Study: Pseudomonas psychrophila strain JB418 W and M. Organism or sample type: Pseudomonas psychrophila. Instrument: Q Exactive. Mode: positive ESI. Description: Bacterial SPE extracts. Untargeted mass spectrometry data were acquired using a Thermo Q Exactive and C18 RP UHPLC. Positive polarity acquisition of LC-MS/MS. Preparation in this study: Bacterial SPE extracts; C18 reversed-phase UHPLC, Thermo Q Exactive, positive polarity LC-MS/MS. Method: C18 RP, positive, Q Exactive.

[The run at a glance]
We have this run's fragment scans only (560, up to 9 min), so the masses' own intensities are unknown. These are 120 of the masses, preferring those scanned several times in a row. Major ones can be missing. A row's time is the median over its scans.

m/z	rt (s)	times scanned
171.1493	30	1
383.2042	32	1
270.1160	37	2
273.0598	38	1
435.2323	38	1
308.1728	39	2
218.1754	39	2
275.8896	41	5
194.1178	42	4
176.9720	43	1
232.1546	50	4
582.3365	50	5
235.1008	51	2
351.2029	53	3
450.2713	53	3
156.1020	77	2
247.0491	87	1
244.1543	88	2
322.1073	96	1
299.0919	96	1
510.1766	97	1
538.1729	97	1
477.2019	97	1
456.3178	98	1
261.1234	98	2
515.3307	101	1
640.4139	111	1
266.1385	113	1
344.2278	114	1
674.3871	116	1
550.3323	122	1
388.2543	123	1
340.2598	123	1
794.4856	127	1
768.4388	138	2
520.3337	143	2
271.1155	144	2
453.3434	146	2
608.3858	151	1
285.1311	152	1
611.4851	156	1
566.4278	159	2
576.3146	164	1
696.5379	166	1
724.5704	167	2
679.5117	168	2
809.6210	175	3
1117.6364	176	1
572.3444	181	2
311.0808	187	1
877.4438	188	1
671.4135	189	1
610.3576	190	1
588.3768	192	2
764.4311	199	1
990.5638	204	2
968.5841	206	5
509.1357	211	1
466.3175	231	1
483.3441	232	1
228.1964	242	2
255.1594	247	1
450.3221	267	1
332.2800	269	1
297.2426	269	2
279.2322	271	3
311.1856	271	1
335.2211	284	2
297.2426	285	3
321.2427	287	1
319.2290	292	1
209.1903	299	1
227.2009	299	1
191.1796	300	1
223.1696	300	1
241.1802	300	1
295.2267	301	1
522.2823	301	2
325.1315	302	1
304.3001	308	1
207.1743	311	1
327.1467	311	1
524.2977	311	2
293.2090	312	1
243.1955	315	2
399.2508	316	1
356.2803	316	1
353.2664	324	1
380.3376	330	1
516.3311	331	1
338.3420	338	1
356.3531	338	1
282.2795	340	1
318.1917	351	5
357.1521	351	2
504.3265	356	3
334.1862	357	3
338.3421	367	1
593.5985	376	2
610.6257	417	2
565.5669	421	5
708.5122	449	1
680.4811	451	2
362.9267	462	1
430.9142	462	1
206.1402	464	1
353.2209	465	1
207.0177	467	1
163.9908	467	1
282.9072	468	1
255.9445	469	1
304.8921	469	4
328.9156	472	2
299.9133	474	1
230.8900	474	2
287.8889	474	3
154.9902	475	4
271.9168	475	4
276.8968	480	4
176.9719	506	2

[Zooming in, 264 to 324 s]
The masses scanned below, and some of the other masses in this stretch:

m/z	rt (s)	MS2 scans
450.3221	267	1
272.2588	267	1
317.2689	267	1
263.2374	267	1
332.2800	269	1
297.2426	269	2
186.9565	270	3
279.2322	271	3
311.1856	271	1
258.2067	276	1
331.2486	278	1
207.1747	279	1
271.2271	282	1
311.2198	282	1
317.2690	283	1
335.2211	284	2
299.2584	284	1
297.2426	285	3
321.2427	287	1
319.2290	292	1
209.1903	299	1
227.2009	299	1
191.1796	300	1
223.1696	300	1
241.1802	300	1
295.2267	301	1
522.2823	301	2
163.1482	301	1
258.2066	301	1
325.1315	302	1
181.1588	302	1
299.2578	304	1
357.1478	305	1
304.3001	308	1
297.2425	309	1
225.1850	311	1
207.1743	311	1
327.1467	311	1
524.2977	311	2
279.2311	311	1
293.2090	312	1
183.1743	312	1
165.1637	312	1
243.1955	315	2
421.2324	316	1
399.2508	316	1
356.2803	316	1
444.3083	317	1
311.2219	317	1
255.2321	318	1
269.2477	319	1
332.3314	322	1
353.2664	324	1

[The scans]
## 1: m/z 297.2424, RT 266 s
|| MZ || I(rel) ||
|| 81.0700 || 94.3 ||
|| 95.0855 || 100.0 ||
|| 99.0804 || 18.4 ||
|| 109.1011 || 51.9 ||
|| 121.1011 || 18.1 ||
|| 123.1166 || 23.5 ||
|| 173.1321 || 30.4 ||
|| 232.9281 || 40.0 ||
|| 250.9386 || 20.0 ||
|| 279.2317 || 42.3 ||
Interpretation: The ion is C18H33O3+.
Fragment ions:
- 279.2317: C18H31O2+
- 123.1166: C9H15+
- 121.1011: C9H13+
- 109.1011: C8H13+
- 99.0804: C6H11O+
- 95.0855: C7H11+
- 81.0700: C6H9+

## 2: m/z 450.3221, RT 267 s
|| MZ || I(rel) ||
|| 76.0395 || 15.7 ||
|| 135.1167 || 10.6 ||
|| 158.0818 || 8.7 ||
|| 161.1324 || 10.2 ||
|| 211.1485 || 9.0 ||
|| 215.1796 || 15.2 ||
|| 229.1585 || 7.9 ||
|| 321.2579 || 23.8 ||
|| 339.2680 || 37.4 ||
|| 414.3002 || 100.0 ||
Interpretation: [M+H]+ of C26H43NO5: Glycoursodeoxycholic acid, CC(CCC(=O)NCC(=O)O)C1CCC2C3C(O)CC4CC(O)CCC4(C)C3CCC12C, or an isomer much like it.
Fragment ions:
- 414.3002: C26H40NO3+
- 339.2680: C24H35O+
- 321.2579: C24H33+
- 229.1585: C16H21O+
- 215.1796: C16H23+
- 211.1485: C16H19+
- 161.1324: C12H17+
- 158.0818: C7H12NO3+
- 135.1167: C10H15+
- 76.0395: C2H6NO2+

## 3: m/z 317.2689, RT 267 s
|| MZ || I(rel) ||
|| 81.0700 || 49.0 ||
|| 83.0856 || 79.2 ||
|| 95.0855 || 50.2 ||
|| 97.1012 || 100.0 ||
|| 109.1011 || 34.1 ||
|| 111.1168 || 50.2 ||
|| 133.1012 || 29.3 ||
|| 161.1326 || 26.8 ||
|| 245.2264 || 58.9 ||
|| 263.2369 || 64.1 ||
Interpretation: Level 3: related to the [M+H]+ ion of 8-hydroxy-8-(3-octyloxiran-2-yl)octanoic acid, CCCCCCCCC1OC1C(O)CCCCCCC(=O)O, with +H2 (+2.0157 Da). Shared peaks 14, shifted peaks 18. That gives C18H36O4 ([M+H]+). The link is tentative.
Fragment ions:
- 263.2369: C18H31O+
- 245.2264: C18H29+
- 161.1326: C12H17+
- 133.1012: C10H13+
- 111.1168: C8H15+
- 109.1011: C8H13+
- 97.1012: C7H13+
- 95.0855: C7H11+
- 83.0856: C6H11+
- 81.0700: C6H9+

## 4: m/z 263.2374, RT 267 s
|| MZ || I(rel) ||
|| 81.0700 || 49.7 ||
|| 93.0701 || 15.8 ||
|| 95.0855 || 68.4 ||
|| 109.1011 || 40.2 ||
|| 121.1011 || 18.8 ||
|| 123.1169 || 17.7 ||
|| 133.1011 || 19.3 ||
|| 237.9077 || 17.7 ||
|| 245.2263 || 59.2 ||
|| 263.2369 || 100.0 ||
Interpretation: The ion is C18H31O+. Likely class: Fatty Acyls.
Fragment ions:
- 263.2369: C18H31O+ precursor
- 245.2263: C18H29+
- 133.1011: C10H13+
- 123.1169: C9H15+
- 121.1011: C9H13+
- 109.1011: C8H13+
- 95.0855: C7H11+
- 93.0701: C7H9+
- 81.0700: C6H9+

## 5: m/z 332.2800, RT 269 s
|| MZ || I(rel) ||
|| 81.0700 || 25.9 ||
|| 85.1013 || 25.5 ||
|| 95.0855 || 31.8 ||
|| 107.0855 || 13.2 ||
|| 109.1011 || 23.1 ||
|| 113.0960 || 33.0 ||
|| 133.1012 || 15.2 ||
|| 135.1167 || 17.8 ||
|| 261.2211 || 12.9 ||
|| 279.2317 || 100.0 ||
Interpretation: C18H38NO4+; most likely C18H34O4 as [M+NH4]+. No structure assigned.
Fragment ions:
- 279.2317: C18H31O2+
- 261.2211: C18H29O+
- 135.1167: C10H15+
- 133.1012: C10H13+
- 113.0960: C7H13O+
- 109.1011: C8H13+
- 107.0855: C8H11+
- 95.0855: C7H11+
- 85.1013: C6H13+
- 81.0700: C6H9+

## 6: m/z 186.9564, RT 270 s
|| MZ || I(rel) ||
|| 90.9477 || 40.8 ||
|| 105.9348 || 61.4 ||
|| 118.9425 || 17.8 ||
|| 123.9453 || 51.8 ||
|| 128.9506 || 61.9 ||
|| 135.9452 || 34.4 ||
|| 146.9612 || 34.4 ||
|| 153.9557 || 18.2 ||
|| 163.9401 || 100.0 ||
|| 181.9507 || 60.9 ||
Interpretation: Reads as inorganic or metal-containing ion.

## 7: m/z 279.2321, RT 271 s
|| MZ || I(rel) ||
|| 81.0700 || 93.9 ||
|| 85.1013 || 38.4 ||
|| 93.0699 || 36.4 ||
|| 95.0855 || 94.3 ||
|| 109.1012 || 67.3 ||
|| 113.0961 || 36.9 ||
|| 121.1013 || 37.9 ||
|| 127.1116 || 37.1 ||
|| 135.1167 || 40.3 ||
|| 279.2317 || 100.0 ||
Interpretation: Elutes with scan 5, and the two masses fit one molecule, C18H34O4, as [M+NH4]+ there and [M+H-2H2O]+ here. That would make the ion C18H31O2+.
Fragment ions:
- 279.2317: C18H31O2+ precursor
- 135.1167: C10H15+
- 127.1116: C8H15O+
- 121.1013: C9H13+
- 113.0961: C7H13O+
- 109.1012: C8H13+
- 95.0855: C7H11+
- 93.0699: C7H9+
- 85.1013: C6H13+
- 81.0700: C6H9+

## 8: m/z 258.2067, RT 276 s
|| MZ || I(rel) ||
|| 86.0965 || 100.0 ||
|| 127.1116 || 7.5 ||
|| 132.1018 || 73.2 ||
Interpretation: C14H28NO3+; most likely C14H27NO3 as [M+H]+. No structure assigned. Likely class: Carboxylic acids and derivatives.
Fragment ions:
- 132.1018: C6H14NO2+
- 127.1116: C8H15O+
- 86.0965: C5H12N+
Possible structures for C14H27NO3 [M+H]+ (probability):
- Leu-C8:0, CCCCCCCC(=O)NC(CC(C)C)C(=O)O (0.14)
- 3-methyl-2-(octanoylamino)pentanoic acid, CCCCCCCC(=O)NC(C(=O)O)C(C)CC (in silico) (0.06)
- none of these (0.80)

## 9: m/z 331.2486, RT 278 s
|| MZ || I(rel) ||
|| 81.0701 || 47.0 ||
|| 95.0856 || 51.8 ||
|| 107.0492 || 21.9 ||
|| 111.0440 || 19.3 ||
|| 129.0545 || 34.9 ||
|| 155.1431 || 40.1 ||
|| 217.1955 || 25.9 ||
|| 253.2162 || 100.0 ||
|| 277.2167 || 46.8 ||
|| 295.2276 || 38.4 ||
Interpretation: C18H35O5+; most likely C18H34O5 as [M+H]+. No structure assigned.
Fragment ions:
- 295.2276: C18H31O3+
- 277.2167: C18H29O2+
- 253.2162: C16H29O2+
- 217.1955: C16H25+
- 155.1431: C10H19O+
- 129.0545: C6H9O3+
- 111.0440: C6H7O2+
- 107.0492: C7H7O+
- 95.0856: C7H11+
- 81.0701: C6H9+

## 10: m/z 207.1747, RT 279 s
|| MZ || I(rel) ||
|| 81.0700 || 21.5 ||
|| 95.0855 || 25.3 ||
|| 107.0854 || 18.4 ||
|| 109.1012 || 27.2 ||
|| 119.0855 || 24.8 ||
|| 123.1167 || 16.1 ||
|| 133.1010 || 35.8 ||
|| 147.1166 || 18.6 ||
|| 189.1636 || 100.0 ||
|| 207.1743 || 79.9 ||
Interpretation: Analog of b-Caryophyllene oxide (C=C1CCC2OC2(C)CCC2C1CC2(C)C); mass difference -14.0157, -CH2. (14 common, 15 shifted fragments) Likely C14H22O, observed as [M+H]+. Reads as one CH2 fewer (demethylated form or lower homolog).
Fragment ions:
- 207.1743: C14H23O+ precursor
- 189.1636: C14H21+
- 147.1166: C11H15+
- 133.1010: C10H13+
- 123.1167: C9H15+
- 119.0855: C9H11+
- 109.1012: C8H13+
- 107.0854: C8H11+
- 95.0855: C7H11+
- 81.0700: C6H9+

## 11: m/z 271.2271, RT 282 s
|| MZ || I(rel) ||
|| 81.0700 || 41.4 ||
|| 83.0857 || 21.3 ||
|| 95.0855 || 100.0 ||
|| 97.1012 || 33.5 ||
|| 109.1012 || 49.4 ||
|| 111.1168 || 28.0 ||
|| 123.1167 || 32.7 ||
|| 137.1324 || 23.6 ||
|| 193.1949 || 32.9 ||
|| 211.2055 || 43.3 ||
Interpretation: C16H31O3+; most likely C16H30O3 as [M+H]+. No structure assigned.
Fragment ions:
- 211.2055: C14H27O+
- 193.1949: C14H25+
- 137.1324: C10H17+
- 123.1167: C9H15+
- 111.1168: C8H15+
- 109.1012: C8H13+
- 97.1012: C7H13+
- 95.0855: C7H11+
- 83.0857: C6H11+
- 81.0700: C6H9+

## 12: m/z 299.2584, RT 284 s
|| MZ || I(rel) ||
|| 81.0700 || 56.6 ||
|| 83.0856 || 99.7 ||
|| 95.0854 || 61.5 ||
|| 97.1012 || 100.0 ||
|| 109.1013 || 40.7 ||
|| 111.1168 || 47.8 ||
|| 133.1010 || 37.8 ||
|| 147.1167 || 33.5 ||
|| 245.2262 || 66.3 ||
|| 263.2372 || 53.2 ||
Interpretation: C18H35O3+; most likely C18H34O3 as [M+H]+. No structure assigned.
Fragment ions:
- 263.2372: C18H31O+
- 245.2262: C18H29+
- 147.1167: C11H15+
- 133.1010: C10H13+
- 111.1168: C8H15+
- 109.1013: C8H13+
- 97.1012: C7H13+
- 95.0854: C7H11+
- 83.0856: C6H11+
- 81.0700: C6H9+
Possible structures for C18H34O3 [M+H]+ (probability):
- FA 18:1+1O, CCCCCCCCC1OC1CCCCCCCC(=O)O (0.31)
- 10-Oxooctadecanoic acid, CCCCCCCCC(=O)CCCCCCCCC(=O)O (0.05)
- 12-Oxooctadecanoic acid, CCCCCCC(=O)CCCCCCCCCCC(=O)O (0.04)
- none of these (0.60)

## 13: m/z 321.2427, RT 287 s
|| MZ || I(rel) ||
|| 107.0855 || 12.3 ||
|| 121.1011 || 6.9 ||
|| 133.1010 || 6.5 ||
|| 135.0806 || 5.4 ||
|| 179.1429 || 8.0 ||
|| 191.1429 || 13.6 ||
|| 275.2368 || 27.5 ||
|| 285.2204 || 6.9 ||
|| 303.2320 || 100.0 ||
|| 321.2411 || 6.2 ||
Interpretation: [M+H]+ of C20H32O3; a weak lead is 12,15-Epoxy-13,14-dimethyloctadeca-12,14,16-trienoic acid, CC=Cc1oc(CCCCCCCCCCC(=O)O)c(C)c1C or something close to it.
Fragment ions:
- 321.2411: C20H33O3+ precursor
- 303.2320: C20H31O2+
- 285.2204: C20H29O+
- 275.2368: C19H31O+
- 191.1429: C13H19O+
- 179.1429: C12H19O+
- 135.0806: C9H11O+
- 133.1010: C10H13+
- 121.1011: C9H13+
- 107.0855: C8H11+

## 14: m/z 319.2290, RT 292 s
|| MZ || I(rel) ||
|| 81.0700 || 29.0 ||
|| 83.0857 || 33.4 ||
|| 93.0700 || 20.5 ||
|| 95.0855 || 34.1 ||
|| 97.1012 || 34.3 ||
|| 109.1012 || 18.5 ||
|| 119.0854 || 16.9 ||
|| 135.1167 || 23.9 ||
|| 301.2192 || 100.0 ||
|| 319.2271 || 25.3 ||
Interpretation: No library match. Tentative formulas, best first: C17H35O3S+, score 0.76. If right, neutral C17H34O3S, [M+H]+. Assuming C17H35O3S+: fragments: 301.2192 C17H33O2S+, 135.1167 C10H15+, 119.0854 C9H11+, 109.1012 C8H13+, 97.1012 C7H13+, 95.0855 C7H11+, 93.0700 C7H9+, 83.0857 C6H11+, 81.0700 C6H9+. Losses from the precursor: H2O to 301.2192.

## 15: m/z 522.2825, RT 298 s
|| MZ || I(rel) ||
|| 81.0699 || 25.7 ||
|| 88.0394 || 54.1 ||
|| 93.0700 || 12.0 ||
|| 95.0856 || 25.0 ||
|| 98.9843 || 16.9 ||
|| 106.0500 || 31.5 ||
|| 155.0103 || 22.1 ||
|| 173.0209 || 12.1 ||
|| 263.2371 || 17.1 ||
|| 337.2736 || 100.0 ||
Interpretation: Tentatively the lipid LPS 18:2 (C24H44NO9P, [M+H]+).
Fragment ions:
- 337.2736: C21H37O3+
- 263.2371: C18H31O+
- 173.0209: C3H10O6P+
- 155.0103: C3H8O5P+
- 106.0500: C3H8NO3+
- 98.9843: H4O4P+
- 95.0856: C7H11+
- 93.0700: C7H9+
- 88.0394: C3H6NO2+
- 81.0699: C6H9+

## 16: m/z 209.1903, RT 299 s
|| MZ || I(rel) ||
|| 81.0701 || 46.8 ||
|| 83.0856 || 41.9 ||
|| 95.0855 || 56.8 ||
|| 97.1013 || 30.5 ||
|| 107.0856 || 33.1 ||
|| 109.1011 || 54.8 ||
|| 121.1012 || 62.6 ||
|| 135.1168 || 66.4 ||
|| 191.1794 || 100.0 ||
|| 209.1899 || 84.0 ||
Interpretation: The ion is C14H25O+.
Fragment ions:
- 209.1899: C14H25O+ precursor
- 191.1794: C14H23+
- 135.1168: C10H15+
- 121.1012: C9H13+
- 109.1011: C8H13+
- 107.0856: C8H11+
- 97.1013: C7H13+
- 95.0855: C7H11+
- 83.0856: C6H11+
- 81.0701: C6H9+

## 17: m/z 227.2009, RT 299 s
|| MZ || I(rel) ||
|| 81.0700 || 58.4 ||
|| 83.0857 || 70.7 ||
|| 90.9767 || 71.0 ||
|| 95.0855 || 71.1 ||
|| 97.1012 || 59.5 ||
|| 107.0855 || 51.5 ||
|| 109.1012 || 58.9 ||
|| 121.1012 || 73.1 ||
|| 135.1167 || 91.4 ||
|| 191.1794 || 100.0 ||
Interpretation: C14H27O2+; most likely C14H26O2 as [M+H]+. No structure assigned.
Fragment ions:
- 191.1794: C14H23+
- 121.1012: C9H13+
- 109.1012: C8H13+
- 107.0855: C8H11+
- 97.1012: C7H13+
- 95.0855: C7H11+
- 83.0857: C6H11+
- 81.0700: C6H9+
Possible structures (probability):
- delta-Tetradecalactone, CCCCCCCCCC1CCCC(=O)O1 as [M+H]+ (0.25)
- gamma-Tetradecalactone, CCCCCCCCCCC1CCC(=O)O1 as [M+H]+ (0.07)
- hydroxytetradecanoate, CCCCCCCCCCCC(O)CC(=O)O as [M+H-H2O]+ (0.06)
- none of these (0.62)

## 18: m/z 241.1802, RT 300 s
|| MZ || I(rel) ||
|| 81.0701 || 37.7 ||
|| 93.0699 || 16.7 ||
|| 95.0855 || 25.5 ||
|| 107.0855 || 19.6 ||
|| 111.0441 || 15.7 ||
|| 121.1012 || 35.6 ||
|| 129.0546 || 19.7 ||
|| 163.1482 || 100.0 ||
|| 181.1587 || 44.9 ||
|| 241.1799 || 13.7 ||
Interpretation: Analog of FA 12:1;O; mass difference +26.0157, +C2H2. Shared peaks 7, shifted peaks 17. Formula C14H24O3, [M+H]+. Reads as C2H2 more (two carbons and a double bond). Treat the relationship as a lead only.
Fragment ions:
- 241.1799: C14H25O3+ precursor
- 181.1587: C12H21O+
- 163.1482: C12H19+
- 121.1012: C9H13+
- 107.0855: C8H11+
- 95.0855: C7H11+
- 93.0699: C7H9+
- 81.0701: C6H9+

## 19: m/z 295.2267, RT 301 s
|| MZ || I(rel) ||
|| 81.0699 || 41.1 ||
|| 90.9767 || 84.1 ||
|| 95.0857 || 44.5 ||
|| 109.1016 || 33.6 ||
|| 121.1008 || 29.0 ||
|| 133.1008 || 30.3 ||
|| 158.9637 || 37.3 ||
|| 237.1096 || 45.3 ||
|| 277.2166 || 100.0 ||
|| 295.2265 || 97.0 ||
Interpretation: The ion is C18H31O3+.
Fragment ions:
- 295.2265: C18H31O3+ precursor
- 277.2166: C18H29O2+
- 133.1008: C10H13+
- 121.1008: C9H13+
- 109.1016: C8H13+
- 95.0857: C7H11+
- 81.0699: C6H9+

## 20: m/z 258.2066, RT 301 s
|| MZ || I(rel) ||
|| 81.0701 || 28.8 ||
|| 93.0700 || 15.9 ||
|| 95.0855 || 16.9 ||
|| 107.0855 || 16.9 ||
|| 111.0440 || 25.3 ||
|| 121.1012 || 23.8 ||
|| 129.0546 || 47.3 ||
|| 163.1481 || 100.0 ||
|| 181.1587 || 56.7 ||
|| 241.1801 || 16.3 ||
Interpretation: Appears at about the same time as scan 18, and together they fit one molecule, C14H24O3, as [M+H]+ there and [M+NH4]+ here. That would make the ion C14H28NO3+.
Fragment ions:
- 241.1801: C14H25O3+
- 181.1587: C12H21O+
- 163.1481: C12H19+
- 129.0546: C6H9O3+
- 121.1012: C9H13+
- 111.0440: C6H7O2+
- 107.0855: C8H11+
- 95.0855: C7H11+
- 93.0700: C7H9+
- 81.0701: C6H9+

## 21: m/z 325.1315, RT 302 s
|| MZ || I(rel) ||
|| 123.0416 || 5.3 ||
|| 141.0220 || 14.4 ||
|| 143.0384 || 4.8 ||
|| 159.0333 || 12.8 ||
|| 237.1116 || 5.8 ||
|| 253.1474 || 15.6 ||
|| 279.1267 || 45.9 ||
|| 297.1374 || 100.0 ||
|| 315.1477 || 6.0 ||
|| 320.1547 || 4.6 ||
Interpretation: Likely calcium adduct ion: CaC15H25O5+.

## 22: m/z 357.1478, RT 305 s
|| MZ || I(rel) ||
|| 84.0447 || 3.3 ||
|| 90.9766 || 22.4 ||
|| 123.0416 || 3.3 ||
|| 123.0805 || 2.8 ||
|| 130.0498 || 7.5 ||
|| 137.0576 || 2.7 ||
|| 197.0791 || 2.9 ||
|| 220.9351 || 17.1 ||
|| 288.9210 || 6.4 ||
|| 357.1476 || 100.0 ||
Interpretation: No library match. Formula: undetermined. Low-mass fragments fit 130.0498 C5H8NO3+, 123.0805 C8H11O+, 84.0447 C4H6NO+.

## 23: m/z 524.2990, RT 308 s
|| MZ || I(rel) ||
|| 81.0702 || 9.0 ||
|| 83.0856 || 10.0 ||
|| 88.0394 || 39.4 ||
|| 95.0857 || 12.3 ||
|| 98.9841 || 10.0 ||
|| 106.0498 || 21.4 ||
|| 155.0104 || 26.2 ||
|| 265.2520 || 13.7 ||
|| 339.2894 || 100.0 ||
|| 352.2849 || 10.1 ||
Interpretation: [M+H]+ of C24H46NO9P. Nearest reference: LPS 18:1; the fit is partial. The chain is known only by its carbons and double bonds. Belongs to lysophosphatidylserine.
Fragment ions:
- 352.2849: C21H38NO3+
- 339.2894: C21H39O3+
- 265.2520: C18H33O+
- 155.0104: C3H8O5P+
- 106.0498: C3H8NO3+
- 98.9841: H4O4P+
- 88.0394: C3H6NO2+
- 81.0702: C6H9+

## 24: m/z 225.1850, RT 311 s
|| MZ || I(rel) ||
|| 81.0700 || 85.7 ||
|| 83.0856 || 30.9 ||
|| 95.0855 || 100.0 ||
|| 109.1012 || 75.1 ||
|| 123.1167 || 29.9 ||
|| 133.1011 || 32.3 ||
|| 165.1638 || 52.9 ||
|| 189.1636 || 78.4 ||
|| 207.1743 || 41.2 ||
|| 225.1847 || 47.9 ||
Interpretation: The ion is C14H25O2+.
Fragment ions:
- 225.1847: C14H25O2+ precursor
- 207.1743: C14H23O+
- 189.1636: C14H21+
- 165.1638: C12H21+
- 123.1167: C9H15+
- 109.1012: C8H13+
- 95.0855: C7H11+
- 83.0856: C6H11+
- 81.0700: C6H9+

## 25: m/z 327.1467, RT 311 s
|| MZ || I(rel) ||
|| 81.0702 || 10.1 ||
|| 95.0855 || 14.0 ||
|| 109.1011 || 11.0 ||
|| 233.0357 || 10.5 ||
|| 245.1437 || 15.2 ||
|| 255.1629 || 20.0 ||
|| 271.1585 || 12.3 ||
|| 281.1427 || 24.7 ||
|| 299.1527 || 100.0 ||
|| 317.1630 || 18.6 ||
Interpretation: Likely calcium adduct ion: CaC15H27O5+.

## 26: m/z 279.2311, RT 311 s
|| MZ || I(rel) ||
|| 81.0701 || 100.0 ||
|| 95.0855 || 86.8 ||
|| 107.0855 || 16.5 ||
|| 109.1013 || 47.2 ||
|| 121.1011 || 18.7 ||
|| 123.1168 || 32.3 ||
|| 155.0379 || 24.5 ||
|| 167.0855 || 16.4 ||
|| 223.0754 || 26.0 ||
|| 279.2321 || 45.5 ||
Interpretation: Likely the lipid FA 18:3 (C18H30O2, [M+H]+).
Fragment ions:
- 279.2321: C18H31O2+ precursor
- 123.1168: C9H15+
- 121.1011: C9H13+
- 109.1013: C8H13+
- 107.0855: C8H11+
- 95.0855: C7H11+
- 81.0701: C6H9+

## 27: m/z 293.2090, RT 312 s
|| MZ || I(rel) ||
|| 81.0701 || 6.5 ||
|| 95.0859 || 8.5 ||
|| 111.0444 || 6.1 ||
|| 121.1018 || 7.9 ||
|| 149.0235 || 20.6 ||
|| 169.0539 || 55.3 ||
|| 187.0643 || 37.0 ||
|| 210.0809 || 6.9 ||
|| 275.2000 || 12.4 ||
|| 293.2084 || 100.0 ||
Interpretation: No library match. Formula: undetermined. Low-mass fragments fit 95.0859 C7H11+, 81.0701 C6H9+.

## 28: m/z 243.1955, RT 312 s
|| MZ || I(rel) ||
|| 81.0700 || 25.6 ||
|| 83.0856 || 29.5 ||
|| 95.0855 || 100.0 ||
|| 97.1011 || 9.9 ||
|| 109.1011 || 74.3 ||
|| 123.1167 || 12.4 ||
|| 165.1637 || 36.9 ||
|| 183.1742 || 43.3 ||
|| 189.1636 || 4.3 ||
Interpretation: The ion is C14H27O3+.
Fragment ions:
- 189.1636: C14H21+
- 183.1742: C12H23O+
- 165.1637: C12H21+
- 123.1167: C9H15+
- 109.1011: C8H13+
- 97.1011: C7H13+
- 95.0855: C7H11+
- 83.0856: C6H11+
- 81.0700: C6H9+
Possible structures for C14H26O3 [M+H]+ (probability):
- [(Z)-12-hydroxydodec-9-enyl] acetate, CC(=O)OCCCCCCCCC=CCCO (0.15)
- none of these (0.85)

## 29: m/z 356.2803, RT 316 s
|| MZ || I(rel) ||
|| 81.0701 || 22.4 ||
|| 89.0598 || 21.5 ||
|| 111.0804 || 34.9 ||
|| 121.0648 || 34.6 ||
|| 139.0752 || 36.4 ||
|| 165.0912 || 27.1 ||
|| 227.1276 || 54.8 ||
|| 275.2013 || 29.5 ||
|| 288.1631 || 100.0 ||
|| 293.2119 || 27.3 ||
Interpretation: Tentative composition C20H38NO4+.
Fragment ions:
- 293.2119: C18H29O3+
- 275.2013: C18H27O2+
- 227.1276: C12H19O4+
- 165.0912: C10H13O2+
- 139.0752: C8H11O2+
- 121.0648: C8H9O+
- 111.0804: C7H11O+
- 81.0701: C6H9+

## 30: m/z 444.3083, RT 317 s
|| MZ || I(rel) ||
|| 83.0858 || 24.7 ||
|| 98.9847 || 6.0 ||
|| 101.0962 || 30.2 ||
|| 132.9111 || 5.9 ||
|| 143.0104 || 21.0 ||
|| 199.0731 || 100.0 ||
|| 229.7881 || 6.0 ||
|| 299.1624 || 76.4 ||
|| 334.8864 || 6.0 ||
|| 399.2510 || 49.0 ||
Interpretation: C20H47NO7P+; most likely C20H43O7P as [M+NH4]+. No structure assigned.
Fragment ions:
- 399.2510: C18H40O7P+
- 299.1624: C12H28O6P+
- 199.0731: C6H16O5P+
- 143.0104: C2H8O5P+
- 101.0962: C6H13O+
- 98.9847: H4O4P+
- 83.0858: C6H11+
Possible structures for C20H43O7P [M+NH4]+ (probability):
- CCCCCCOCCOP(=O)(OCCOCCCC)OCCOCCCC (in silico) (0.10)
- none of these (0.90)

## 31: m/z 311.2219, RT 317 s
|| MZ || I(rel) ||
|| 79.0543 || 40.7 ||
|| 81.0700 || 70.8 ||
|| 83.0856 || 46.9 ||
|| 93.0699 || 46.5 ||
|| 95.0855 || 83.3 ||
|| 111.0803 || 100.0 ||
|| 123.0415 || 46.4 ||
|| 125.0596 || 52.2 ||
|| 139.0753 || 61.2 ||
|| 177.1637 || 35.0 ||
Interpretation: The ion is C18H31O4+.
Fragment ions:
- 177.1637: C13H21+
- 139.0753: C8H11O2+
- 125.0596: C7H9O2+
- 111.0803: C7H11O+
- 95.0855: C7H11+
- 93.0699: C7H9+
- 83.0856: C6H11+
- 81.0700: C6H9+
- 79.0543: C6H7+

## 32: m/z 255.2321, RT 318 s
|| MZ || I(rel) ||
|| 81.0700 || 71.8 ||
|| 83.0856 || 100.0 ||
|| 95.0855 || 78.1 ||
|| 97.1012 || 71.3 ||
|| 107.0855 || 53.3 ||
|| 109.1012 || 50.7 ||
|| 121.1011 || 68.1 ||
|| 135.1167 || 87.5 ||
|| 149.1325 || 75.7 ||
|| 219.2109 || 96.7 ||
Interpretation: The ion is C16H31O2+.
Fragment ions:
- 219.2109: C16H27+
- 135.1167: C10H15+
- 121.1011: C9H13+
- 109.1012: C8H13+
- 107.0855: C8H11+
- 97.1012: C7H13+
- 95.0855: C7H11+
- 83.0856: C6H11+
- 81.0700: C6H9+

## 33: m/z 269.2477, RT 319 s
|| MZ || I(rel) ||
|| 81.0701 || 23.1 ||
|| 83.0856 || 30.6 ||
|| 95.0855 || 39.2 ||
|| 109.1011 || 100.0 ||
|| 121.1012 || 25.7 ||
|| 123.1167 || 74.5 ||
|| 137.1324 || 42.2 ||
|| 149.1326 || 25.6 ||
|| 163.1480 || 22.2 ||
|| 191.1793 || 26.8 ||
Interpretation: C17H33O2+; most likely C17H32O2 as [M+H]+. No structure assigned.
Fragment ions:
- 191.1793: C14H23+
- 137.1324: C10H17+
- 123.1167: C9H15+
- 121.1012: C9H13+
- 109.1011: C8H13+
- 95.0855: C7H11+
- 83.0856: C6H11+
- 81.0701: C6H9+

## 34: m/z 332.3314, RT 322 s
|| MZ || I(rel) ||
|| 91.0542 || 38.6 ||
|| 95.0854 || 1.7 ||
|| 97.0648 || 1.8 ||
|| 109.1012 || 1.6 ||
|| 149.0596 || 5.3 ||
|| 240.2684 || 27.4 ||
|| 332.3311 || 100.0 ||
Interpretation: The ion is C23H42N+. Likely class: Benzene and substituted derivatives.
Fragment ions:
- 332.3311: C23H42N+ precursor
- 240.2684: C16H34N+
- 109.1012: C8H13+
- 95.0854: C7H11+
- 91.0542: C7H7+

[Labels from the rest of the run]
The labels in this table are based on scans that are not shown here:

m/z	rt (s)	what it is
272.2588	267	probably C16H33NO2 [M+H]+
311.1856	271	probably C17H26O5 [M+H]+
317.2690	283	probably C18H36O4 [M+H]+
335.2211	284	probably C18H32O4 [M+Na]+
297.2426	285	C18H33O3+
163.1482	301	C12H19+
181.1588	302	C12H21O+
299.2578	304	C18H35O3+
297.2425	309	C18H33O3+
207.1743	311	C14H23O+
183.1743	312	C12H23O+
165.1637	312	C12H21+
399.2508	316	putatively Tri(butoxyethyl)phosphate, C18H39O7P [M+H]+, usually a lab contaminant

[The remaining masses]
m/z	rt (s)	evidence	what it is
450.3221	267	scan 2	Glycoursodeoxycholic acid or an isomer, C26H43NO5 [M+H]+
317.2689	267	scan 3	probably C18H36O4 [M+H]+
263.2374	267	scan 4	C18H31O+
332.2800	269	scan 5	probably C18H34O4 [M+NH4]+
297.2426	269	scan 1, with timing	probably [M+H-H2O]+ of the molecule that gives 332.2800 (C18H34O4)
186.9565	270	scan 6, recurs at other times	probably an inorganic or metal-containing ion (perhaps background, or a peak's tail)
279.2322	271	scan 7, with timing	probably [M+H-2H2O]+ of the molecule that gives 332.2800 (C18H34O4)
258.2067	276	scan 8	probably C14H27NO3 [M+H]+
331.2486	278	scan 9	probably C18H34O5 [M+H]+
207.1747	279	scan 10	probably C14H22O [M+H]+
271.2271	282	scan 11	probably C16H30O3 [M+H]+
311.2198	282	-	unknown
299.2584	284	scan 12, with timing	probably [M+H-H2O]+ of the molecule that gives 317.2690 (C18H36O4)
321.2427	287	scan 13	tentatively 12,15-Epoxy-13,14-dimethyloctadeca-12,14,16-trienoic acid or an isomer, C20H32O3 [M+H]+
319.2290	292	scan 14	unknown
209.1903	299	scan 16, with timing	probably [M+H-H2O]+ of the molecule that gives 227.2009 (C14H26O2)
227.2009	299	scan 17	probably C14H26O2 [M+H]+
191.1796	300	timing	probably [M+H-2H2O]+ of the molecule that gives 227.2009 (C14H26O2)
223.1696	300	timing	probably [M+H-H2O]+ of the molecule that gives 241.1802 (C14H24O3)
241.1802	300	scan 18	probably C14H24O3 [M+H]+
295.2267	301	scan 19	C18H31O3+
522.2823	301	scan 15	tentatively LPS 18:2, C24H44NO9P [M+H]+
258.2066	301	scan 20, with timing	probably [M+NH4]+ of the molecule that gives 241.1802 (C14H24O3)
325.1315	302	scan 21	probably a calcium adduct ion
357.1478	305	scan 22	unknown
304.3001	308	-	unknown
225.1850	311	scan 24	C14H25O2+
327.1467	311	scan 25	probably a calcium adduct ion
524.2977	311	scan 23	tentatively LPS 18:1 or an isomer, C24H46NO9P [M+H]+
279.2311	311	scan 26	likely FA 18:3, C18H30O2 [M+H]+
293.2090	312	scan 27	unknown
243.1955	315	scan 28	C14H27O3+
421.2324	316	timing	probably [M+Na]+ of the molecule that gives 399.2508 (putatively Tri(butoxyethyl)phosphate), usually a lab contaminant
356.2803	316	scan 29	tentatively C20H38NO4+
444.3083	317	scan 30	probably C20H43O7P [M+NH4]+
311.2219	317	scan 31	C18H31O4+
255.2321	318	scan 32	C16H31O2+
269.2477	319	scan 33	probably C17H32O2 [M+H]+
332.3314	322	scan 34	C23H42N+
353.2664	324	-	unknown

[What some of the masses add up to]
- At 269 s, 3 masses probably come from one molecule, C18H34O4: 332.2800 [M+NH4]+, 297.2426 [M+H-H2O]+ and 279.2322 [M+H-2H2O]+.
- At 283 s, 2 masses probably come from one molecule, C18H36O4: 317.2690 [M+H]+ and 299.2584 [M+H-H2O]+.
- At 299 s, 3 masses probably come from one molecule, C14H26O2: 227.2009 [M+H]+, 209.1903 [M+H-H2O]+ and 191.1796 [M+H-2H2O]+.
- At 300 s, 3 masses probably come from one molecule, C14H24O3: 241.1802 [M+H]+, 258.2066 [M+NH4]+ and 223.1696 [M+H-H2O]+.
- At 316 s, 2 masses probably come from one molecule, putatively Tri(butoxyethyl)phosphate (C18H39O7P), usually a lab contaminant: 399.2508 [M+H]+ and 421.2324 [M+Na]+.